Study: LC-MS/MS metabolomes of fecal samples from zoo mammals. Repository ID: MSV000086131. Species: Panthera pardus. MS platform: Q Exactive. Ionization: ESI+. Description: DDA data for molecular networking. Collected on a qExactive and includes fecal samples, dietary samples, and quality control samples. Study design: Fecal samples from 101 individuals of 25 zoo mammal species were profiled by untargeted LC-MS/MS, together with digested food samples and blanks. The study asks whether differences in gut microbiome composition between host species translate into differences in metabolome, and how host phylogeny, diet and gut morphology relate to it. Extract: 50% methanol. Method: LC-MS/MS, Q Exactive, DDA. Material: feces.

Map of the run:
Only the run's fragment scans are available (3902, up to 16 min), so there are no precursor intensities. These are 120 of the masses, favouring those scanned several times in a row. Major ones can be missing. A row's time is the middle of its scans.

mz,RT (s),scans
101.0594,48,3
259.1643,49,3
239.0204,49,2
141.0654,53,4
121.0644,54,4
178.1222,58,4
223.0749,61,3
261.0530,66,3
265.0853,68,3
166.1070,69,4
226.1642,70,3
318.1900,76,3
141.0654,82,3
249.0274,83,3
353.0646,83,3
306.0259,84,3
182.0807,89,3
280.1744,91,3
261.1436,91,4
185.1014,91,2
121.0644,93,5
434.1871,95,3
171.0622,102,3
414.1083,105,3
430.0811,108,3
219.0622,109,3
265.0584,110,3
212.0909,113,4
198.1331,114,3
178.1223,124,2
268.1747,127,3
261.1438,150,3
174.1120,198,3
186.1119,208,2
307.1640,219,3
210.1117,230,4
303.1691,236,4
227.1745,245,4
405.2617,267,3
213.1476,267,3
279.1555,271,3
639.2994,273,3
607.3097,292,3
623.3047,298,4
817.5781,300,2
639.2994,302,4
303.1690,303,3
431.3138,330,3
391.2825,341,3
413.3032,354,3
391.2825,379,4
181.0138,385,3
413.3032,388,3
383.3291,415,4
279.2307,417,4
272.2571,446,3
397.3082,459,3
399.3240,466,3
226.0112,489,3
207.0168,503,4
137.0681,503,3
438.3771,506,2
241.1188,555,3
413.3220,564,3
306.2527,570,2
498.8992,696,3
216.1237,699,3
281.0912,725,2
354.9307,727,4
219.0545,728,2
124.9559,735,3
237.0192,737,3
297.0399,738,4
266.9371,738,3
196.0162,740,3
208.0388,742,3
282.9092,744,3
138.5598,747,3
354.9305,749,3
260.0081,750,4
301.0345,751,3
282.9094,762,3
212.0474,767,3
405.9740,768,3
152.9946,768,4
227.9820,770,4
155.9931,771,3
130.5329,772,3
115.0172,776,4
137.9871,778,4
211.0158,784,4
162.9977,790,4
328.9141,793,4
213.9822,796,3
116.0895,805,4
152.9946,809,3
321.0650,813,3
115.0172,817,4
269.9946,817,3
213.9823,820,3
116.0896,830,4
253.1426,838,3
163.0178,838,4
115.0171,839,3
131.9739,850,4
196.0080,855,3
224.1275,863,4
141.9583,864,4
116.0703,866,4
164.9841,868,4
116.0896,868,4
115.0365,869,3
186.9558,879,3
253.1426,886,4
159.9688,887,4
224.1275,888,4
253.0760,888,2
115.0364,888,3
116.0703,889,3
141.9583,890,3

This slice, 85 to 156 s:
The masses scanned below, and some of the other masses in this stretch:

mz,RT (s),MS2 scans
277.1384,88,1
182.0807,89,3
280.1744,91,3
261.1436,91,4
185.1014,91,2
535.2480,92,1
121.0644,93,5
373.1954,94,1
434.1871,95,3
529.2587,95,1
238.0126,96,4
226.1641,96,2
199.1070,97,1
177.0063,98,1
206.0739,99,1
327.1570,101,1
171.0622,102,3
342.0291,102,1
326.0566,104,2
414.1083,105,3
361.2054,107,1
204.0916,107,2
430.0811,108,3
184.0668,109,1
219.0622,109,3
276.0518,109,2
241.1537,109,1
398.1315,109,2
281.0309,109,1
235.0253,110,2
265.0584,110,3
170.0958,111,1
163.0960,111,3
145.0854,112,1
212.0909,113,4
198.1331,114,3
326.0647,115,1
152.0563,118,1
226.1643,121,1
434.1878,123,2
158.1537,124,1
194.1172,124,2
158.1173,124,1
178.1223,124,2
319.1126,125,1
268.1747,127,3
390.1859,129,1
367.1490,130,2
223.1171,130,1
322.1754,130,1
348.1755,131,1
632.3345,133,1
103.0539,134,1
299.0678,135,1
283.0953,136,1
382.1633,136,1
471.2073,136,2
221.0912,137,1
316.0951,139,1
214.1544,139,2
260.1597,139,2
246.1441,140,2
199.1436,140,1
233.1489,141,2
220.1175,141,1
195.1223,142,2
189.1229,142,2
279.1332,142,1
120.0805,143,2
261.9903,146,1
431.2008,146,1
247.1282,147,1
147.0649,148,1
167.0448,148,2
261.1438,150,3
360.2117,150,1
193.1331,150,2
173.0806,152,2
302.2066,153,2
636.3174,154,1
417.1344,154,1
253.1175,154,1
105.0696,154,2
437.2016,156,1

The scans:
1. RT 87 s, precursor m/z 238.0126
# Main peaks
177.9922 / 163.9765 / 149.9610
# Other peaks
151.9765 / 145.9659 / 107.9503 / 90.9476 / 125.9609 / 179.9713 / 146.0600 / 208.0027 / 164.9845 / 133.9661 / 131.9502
Likely inorganic or metal-containing ion.

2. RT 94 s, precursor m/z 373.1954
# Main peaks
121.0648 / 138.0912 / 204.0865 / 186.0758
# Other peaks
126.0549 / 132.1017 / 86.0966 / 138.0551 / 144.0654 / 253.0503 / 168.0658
Formula candidates: C17H29N2O7+ 0.85. If C17H29N2O7+: fragments: 204.0865 C8H14NO5+, 186.0758 C8H12NO4+, 144.0654 C6H10NO3+, 138.0912 C8H12NO+, 138.0551 C7H8NO2+, 132.1017 C6H14NO2+, 126.0549 C6H8NO2+, 121.0648 C8H9O+, 86.0966 C5H12N+. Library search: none.

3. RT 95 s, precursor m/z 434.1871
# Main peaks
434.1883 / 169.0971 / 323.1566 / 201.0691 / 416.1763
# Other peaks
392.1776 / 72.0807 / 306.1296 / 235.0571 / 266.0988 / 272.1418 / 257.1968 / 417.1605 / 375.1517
Likely formula C17H31N5O4S2 ([M+H]+, ion C17H32N5O4S2+). This scan alone may not settle the call.
Assigned peaks:
  434.1883 = C17H32N5O4S2+ precursor
  392.1776 = C15H30N5O3S2+ loss of C2H2O
  375.1517 = C15H27N4O3S2+ loss of C2H5NO
  323.1566 = C12H27N4O2S2+ loss of C5H5NO2
  306.1296 = C12H24N3O2S2+ loss of C5H8N2O2
  272.1418 = C12H22N3O2S+ loss of C5H10N2O2S
  266.0988 = C9H20N3O2S2+ loss of C8H12N2O2
  257.1968 = C12H25N4O2+ loss of C5H7NO2S2
  169.0971 = C8H13N2O2+
  72.0807 = C4H10N+

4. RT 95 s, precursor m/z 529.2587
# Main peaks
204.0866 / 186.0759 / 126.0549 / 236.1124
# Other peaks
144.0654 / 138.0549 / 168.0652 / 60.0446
Low-mass fragments fit 168.0652 C8H10NO3+, 144.0654 C6H10NO3+, 138.0549 C7H8NO2+, 126.0549 C6H8NO2+. Formula candidates: C21H41N2O13+ 0.40. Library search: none.

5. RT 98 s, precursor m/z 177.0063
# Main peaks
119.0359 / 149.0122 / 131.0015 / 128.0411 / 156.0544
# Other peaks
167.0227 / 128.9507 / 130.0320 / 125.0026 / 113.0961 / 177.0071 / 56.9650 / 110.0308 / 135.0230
Likely metal adduct ion. This scan alone may not settle the call.

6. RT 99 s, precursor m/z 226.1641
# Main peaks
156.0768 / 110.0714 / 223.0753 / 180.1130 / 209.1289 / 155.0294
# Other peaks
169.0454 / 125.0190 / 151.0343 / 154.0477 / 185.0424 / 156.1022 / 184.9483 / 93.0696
Formula: undetermined. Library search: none.

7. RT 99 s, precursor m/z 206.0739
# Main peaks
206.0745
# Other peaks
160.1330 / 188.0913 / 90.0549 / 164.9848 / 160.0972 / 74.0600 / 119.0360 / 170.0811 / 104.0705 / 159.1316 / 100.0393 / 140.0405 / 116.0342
Low-mass fragments fit 160.0972 C7H14NO3+. Formula: undetermined. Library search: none.

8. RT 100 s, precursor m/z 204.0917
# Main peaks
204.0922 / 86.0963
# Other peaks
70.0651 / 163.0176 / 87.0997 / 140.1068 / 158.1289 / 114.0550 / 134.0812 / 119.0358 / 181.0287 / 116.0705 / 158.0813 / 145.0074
Low-mass fragments fit 140.1068 C8H14NO+, 86.0963 C5H12N+, 70.0651 C4H8N+. Often a marker: 86.0963 (leucine or isoleucine immonium), 70.0651 (proline immonium); isomers are possible. Formula: undetermined. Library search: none.

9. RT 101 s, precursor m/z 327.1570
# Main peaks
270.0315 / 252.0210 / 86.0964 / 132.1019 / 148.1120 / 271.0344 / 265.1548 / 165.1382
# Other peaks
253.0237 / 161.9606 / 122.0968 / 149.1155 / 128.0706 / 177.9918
Low-mass fragments fit 165.1382 C10H17N2+, 148.1120 C10H14N+, 132.1019 C6H14NO2+, 128.0706 C6H10NO2+, 122.0968 C8H12N+, 86.0964 C5H12N+. Often a marker: 86.0964 (leucine or isoleucine immonium); isomers are possible. Formula: undetermined. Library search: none.

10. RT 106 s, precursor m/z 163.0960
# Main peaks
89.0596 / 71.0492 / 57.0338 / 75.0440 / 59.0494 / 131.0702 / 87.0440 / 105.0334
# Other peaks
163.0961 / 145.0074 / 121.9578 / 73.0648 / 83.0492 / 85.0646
Level 3: related to the [M+H]+ ion of Ethylene glycol diglycidyl ether, C(COCC1CO1)OCC1CO1, with -C (-12.0000 Da). (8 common, 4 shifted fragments) Formula C7H14O4, [M+H]+. The formula is firmer than the structure.
Assigned peaks:
  163.0961 = C7H15O4+ precursor
  131.0702 = C6H11O3+ loss of CH4O
  89.0596 = C4H9O2+ loss of C3H6O2
  87.0440 = C4H7O2+ loss of C3H8O2
  83.0492 = C5H7O+
  75.0440 = C3H7O2+ loss of C4H8O2
  73.0648 = C4H9O+ loss of C3H6O3
  71.0492 = C4H7O+ loss of C3H8O3
  59.0494 = C3H7O+ loss of C4H8O3
  57.0338 = C3H5O+ loss of C4H10O3

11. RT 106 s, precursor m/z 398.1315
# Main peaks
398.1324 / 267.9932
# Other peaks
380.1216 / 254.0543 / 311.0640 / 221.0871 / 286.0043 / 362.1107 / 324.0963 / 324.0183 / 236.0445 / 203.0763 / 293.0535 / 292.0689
Mass differences fit H2O to 380.1216, 2 H2O to 362.1107. Formula: undetermined. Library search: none.

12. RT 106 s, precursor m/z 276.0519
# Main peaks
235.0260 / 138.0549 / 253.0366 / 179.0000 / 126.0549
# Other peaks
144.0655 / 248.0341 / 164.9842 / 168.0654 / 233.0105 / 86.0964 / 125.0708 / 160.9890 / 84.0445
Likely metal adduct ion.

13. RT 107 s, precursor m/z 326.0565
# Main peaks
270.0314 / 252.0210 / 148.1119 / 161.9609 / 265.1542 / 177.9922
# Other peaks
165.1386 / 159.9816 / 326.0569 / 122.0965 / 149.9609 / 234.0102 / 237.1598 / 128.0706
Low-mass fragments fit 122.0965 C8H12N+. Formula: undetermined. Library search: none.

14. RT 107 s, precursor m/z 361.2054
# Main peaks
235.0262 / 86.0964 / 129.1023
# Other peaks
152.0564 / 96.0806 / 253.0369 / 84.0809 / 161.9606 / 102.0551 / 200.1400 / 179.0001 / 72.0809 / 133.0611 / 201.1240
Composition C15H29N4O6+; not identified further. This scan alone may not settle the call. Some main peaks are unassigned, so the spectrum may be mixed.

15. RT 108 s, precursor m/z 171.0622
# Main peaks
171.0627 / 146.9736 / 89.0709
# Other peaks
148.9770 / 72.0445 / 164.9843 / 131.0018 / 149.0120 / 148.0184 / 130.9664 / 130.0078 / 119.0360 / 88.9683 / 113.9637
Composition C6H12NaO4+; not identified further. Another ion of the same compound would help confirm this.

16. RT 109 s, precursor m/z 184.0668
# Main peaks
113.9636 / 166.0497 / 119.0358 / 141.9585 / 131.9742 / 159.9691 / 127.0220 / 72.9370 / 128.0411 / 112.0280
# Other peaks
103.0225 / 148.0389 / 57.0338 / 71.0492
Formula: undetermined. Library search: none.

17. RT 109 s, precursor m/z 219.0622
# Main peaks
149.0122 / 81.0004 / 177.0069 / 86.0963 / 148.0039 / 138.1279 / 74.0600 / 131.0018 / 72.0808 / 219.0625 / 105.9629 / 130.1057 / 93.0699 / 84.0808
Low-mass fragments fit 93.0699 C7H9+, 86.0963 C5H12N+, 84.0808 C5H10N+, 74.0600 C3H8NO+. Often a marker: 86.0963 (leucine or isoleucine immonium), 84.0808 (lysine or pipecolate immonium); isomers are possible. Formula: undetermined. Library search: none.

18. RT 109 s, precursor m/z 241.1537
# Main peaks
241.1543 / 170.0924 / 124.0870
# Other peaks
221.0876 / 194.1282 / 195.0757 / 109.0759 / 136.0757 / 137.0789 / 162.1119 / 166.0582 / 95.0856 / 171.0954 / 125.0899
Tentative composition C12H21N2O3+. The call may need more than this one scan.

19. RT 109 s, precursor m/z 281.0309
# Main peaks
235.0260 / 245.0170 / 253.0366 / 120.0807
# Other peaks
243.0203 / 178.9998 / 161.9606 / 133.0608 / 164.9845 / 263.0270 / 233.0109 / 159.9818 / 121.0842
Mass differences fit CO to 253.0366, CH2O2 to 235.0260. Formula candidates: C12H10ClN2O4+ 0.69. Top candidate: [M+H]+ of C12H9ClN2O4. If C12H10ClN2O4+: assigned product ions: 253.0366 C11H10ClN2O3+, 235.0260 C11H8ClN2O2+, 178.9998 C8H4ClN2O+. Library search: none.

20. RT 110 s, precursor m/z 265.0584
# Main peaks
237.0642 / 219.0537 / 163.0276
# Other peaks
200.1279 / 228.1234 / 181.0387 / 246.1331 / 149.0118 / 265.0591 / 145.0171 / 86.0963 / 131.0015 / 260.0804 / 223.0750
Likely metal adduct ion.

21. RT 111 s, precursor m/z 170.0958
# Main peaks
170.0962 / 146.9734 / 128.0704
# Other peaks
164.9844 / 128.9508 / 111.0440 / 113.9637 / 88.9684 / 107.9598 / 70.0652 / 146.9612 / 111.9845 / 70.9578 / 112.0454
Tentative composition C12H12N+. Some main peaks are unassigned, so the spectrum may be mixed.

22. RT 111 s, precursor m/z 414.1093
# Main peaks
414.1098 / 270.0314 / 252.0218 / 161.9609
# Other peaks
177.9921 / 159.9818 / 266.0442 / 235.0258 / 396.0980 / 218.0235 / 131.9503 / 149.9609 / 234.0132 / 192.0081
Probably not a sample metabolite as such: iron adduct ion, FeC15H31O7Cl+.

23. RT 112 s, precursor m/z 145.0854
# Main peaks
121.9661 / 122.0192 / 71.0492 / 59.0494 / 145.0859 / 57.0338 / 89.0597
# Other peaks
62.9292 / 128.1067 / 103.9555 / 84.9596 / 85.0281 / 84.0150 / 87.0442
Tentative composition C7H13O3+.

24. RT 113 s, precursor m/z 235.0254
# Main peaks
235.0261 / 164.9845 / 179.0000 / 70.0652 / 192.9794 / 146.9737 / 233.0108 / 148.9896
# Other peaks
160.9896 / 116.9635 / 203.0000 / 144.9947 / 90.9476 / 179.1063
Probably not a sample metabolite as such: iron adduct ion, FeC7H15O5+.

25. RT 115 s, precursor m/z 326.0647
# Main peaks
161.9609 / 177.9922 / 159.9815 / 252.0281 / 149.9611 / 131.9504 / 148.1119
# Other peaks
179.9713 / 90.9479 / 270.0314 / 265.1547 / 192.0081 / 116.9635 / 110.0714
Probably not a sample metabolite as such: iron adduct ion, FeC10H22O8+.

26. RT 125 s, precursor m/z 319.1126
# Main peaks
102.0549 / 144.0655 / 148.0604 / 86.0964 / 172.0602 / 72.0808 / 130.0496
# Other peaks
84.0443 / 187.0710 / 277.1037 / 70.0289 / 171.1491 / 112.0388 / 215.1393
Likely formula C12H18N2O8 ([M+H]+, ion C12H19N2O8+).
Assigned peaks:
  277.1037 = C10H17N2O7+ loss of C2H2O
  187.0710 = C7H11N2O4+ loss of C5H8O4
  172.0602 = C7H10NO4+ loss of C5H9NO4
  148.0604 = C5H10NO4+ loss of C7H9NO4
  144.0655 = C6H10NO3+ loss of C6H9NO5
  130.0496 = C5H8NO3+ loss of C7H11NO5
  112.0388 = C5H6NO2+
  102.0549 = C4H8NO2+
  86.0964 = C5H12N+
  84.0443 = C4H6NO+
  72.0808 = C4H10N+
  70.0289 = C3H4NO+

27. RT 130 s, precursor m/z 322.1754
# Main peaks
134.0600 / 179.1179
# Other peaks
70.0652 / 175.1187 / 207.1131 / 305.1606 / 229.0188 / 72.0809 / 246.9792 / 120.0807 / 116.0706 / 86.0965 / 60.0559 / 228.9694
Tentative composition C16H24N3O4+. Another ion of the same compound would help confirm this.
Assigned peaks:
  207.1131 = C11H15N2O2+ loss of C5H9NO2
  179.1179 = C10H15N2O+ loss of C6H9NO3
  134.0600 = C8H8NO+ loss of C8H16N2O3
  70.0652 = C4H8N+

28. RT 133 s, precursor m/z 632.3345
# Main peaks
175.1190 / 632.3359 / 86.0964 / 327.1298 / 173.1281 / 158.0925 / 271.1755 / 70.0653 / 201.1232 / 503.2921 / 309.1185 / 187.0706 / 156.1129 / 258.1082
Likely formula C25H45N9O10 ([M+H]+, ion C25H46N9O10+). Likely class: Polypeptides.
Assigned peaks:
  632.3359 = C25H46N9O10+ precursor
  503.2921 = C20H39N8O7+ loss of C5H7NO3
  271.1755 = C12H23N4O3+
  258.1082 = C10H16N3O5+
  201.1232 = C9H17N2O3+
  187.0706 = C7H11N2O4+
  175.1190 = C6H15N4O2+
  173.1281 = C8H17N2O2+
  158.0925 = C6H12N3O2+
  156.1129 = C7H14N3O+
  86.0964 = C5H12N+
  70.0653 = C4H8N+

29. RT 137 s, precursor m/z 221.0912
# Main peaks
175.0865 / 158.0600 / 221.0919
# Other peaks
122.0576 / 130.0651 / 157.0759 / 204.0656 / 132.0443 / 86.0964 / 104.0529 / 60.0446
Likely formula C11H12N2O3 ([M+H]+, ion C11H13N2O3+). Likely class: Indoles and derivatives.
Structure candidates for C11H12N2O3 [M+H]+, most likely first:
  0.37 Oxindolylalanine, NC(CC1C(=O)Nc2ccccc21)C(=O)O
  0.04 O=C(O)C1CC2c3ccccc3NOC2N1
  0.04 2-(3-amino-2-oxo-3,4-dihydro-1H-quinolin-4-yl)acetic acid, NC1C(=O)Nc2ccccc2C1CC(=O)O
  0.03 O=C(O)C1CC2(O)c3ccccc3NC2N1
  0.52 other
Assigned peaks:
  221.0919 = C11H13N2O3+ precursor
  175.0865 = C10H11N2O+ loss of CH2O2
  158.0600 = C10H8NO+ loss of CH5NO2
  157.0759 = C10H9N2+ loss of CH2O2 + H2O
  130.0651 = C9H8N+ loss of C2H5NO3

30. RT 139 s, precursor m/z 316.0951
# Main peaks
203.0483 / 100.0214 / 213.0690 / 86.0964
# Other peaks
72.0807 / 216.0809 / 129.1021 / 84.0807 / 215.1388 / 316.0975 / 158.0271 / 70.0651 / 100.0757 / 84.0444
Likely formula C12H17N3O5S ([M+H]+, ion C12H18N3O5S+). Likely class: Carboxylic acids and derivatives.
Assigned peaks:
  316.0975 = C12H18N3O5S+ precursor
  216.0809 = C8H14N3O2S+ loss of C4H4O3
  213.0690 = C9H13N2O2S+ loss of C3H5NO3
  203.0483 = C7H11N2O3S+ loss of C5H7NO2
  158.0271 = C6H8NO2S+ loss of C6H10N2O3
  129.1021 = C6H13N2O+ loss of C6H5NO4S
  100.0757 = C5H10NO+
  100.0214 = C4H6NS+
  86.0964 = C5H12N+
  84.0807 = C5H10N+
  84.0444 = C4H6NO+
  72.0807 = C4H10N+
  70.0651 = C4H8N+

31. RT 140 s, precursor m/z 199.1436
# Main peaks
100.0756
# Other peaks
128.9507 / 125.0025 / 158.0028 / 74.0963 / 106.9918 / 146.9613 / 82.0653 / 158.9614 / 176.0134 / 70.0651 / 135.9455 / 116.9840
Composition C10H19N2O2+; not identified further.
Assigned peaks:
  100.0756 = C5H10NO+ loss of C5H9NO
  82.0653 = C5H8N+ loss of C5H11NO2
  74.0963 = C4H12N+ loss of C6H7NO2

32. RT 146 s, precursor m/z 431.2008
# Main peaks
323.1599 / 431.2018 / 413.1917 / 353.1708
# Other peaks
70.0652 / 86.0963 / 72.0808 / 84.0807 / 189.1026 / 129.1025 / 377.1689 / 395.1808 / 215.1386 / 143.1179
Best formula C19H30N2O9 as [M+H]+; not identified further.
Assigned peaks:
  431.2018 = C19H31N2O9+ precursor
  413.1917 = C19H29N2O8+ loss of H2O
  395.1808 = C19H27N2O7+ loss of 2 H2O
  353.1708 = C17H25N2O6+ loss of C2H6O3
  323.1599 = C16H23N2O5+ loss of C3H8O4
  189.1026 = C11H13N2O+
  129.1025 = C6H13N2O+
  86.0963 = C5H12N+
  84.0807 = C5H10N+
  72.0808 = C4H10N+
  70.0652 = C4H8N+

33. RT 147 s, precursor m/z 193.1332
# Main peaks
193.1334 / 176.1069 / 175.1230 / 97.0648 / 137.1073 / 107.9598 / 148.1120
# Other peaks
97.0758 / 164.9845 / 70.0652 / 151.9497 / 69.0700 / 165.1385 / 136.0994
Tentative composition C11H17N2O+.
Assigned peaks:
  193.1334 = C11H17N2O+ precursor
  176.1069 = C11H14NO+ loss of NH3
  175.1230 = C11H15N2+ loss of H2O
  165.1385 = C10H17N2+ loss of CO
  148.1120 = C10H14N+ loss of CH3NO
  137.1073 = C8H13N2+ loss of C3H4O
  97.0758 = C5H9N2+ loss of C6H8O
  97.0648 = C6H9O+ loss of C5H8N2
  70.0652 = C4H8N+ loss of C7H9NO
  69.0700 = C5H9+ loss of C6H8N2O

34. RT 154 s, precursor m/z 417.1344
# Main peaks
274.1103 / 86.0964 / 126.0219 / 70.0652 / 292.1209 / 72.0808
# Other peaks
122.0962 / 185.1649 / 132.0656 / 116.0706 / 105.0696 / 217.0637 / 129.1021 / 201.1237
Low-mass fragments fit 132.0656 C5H10NO3+, 129.1021 C6H13N2O+, 122.0962 C8H12N+, 116.0706 C5H10NO2+, 105.0696 C8H9+, 86.0964 C5H12N+, 72.0808 C4H10N+, 70.0652 C4H8N+. Often a marker: 86.0964 (leucine or isoleucine immonium), 70.0652 (proline immonium); isomers are possible. Formula candidates: C14H29N2O8S2+ 0.16. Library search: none.

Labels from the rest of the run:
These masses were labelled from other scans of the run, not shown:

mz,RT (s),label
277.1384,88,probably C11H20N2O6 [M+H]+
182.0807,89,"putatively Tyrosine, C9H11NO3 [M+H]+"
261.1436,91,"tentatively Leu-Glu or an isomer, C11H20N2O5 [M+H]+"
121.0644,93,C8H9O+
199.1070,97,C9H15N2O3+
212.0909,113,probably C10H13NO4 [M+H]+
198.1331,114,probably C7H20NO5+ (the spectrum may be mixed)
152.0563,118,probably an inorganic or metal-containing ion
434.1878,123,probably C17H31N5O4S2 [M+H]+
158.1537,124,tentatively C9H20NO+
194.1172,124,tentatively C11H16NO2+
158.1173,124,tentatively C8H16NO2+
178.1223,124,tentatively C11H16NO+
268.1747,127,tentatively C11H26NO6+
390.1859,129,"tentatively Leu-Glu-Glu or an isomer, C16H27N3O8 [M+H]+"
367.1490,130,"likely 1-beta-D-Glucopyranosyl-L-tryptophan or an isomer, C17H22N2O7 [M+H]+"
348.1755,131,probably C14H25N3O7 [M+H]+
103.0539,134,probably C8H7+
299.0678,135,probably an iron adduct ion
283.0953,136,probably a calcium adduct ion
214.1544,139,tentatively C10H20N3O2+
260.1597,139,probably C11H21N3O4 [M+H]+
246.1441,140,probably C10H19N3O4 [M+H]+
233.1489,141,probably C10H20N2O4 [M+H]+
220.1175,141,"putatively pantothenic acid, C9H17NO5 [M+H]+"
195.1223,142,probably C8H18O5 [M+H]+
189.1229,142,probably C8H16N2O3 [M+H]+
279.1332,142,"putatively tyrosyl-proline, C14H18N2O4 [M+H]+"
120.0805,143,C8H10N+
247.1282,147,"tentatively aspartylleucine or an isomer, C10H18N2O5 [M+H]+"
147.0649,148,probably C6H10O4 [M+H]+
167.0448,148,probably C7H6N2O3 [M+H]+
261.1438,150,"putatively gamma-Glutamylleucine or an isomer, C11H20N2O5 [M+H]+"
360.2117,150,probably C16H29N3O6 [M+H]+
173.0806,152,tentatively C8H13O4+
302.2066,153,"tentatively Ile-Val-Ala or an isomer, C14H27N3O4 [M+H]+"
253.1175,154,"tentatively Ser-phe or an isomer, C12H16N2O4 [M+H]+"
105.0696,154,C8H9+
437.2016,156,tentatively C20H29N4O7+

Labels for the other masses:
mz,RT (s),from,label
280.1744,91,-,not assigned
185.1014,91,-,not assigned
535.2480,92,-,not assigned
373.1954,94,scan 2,not assigned
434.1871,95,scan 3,probably C17H31N5O4S2 [M+H]+
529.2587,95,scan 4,not assigned
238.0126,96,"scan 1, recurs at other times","probably an inorganic or metal-containing ion (perhaps background, or a peak's tail)"
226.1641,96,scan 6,not assigned
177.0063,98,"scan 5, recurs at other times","probably a metal adduct ion (perhaps background, or a peak's tail)"
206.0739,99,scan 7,not assigned
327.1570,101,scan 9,not assigned
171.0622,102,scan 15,probably C6H12NaO4+
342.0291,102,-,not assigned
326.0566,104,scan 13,not assigned
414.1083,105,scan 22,probably an iron adduct ion
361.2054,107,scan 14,probably C15H29N4O6+ (the spectrum may be mixed)
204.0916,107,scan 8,not assigned
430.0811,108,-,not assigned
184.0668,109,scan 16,not assigned
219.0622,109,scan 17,not assigned
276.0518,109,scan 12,probably a metal adduct ion
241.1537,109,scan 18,tentatively C12H21N2O3+
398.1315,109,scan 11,not assigned
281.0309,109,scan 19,not assigned
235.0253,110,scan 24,probably an iron adduct ion
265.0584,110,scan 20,probably a metal adduct ion
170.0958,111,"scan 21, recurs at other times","tentatively C12H12N+ (the spectrum may be mixed) (perhaps background, or a peak's tail)"
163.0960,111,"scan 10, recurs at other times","probably C7H14O4 [M+H]+ (perhaps background, or a peak's tail)"
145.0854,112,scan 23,tentatively C7H13O3+
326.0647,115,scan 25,probably an iron adduct ion
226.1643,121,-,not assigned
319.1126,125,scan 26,probably C12H18N2O8 [M+H]+
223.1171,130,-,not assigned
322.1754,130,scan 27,tentatively C16H24N3O4+
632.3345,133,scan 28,probably C25H45N9O10 [M+H]+
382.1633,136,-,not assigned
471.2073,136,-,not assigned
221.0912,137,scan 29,probably C11H12N2O3 [M+H]+
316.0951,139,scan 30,probably C12H17N3O5S [M+H]+
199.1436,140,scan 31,C10H19N2O2+
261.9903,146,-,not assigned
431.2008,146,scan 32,probably C19H30N2O9 [M+H]+
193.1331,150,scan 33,tentatively C11H17N2O+
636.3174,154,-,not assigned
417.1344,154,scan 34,not assigned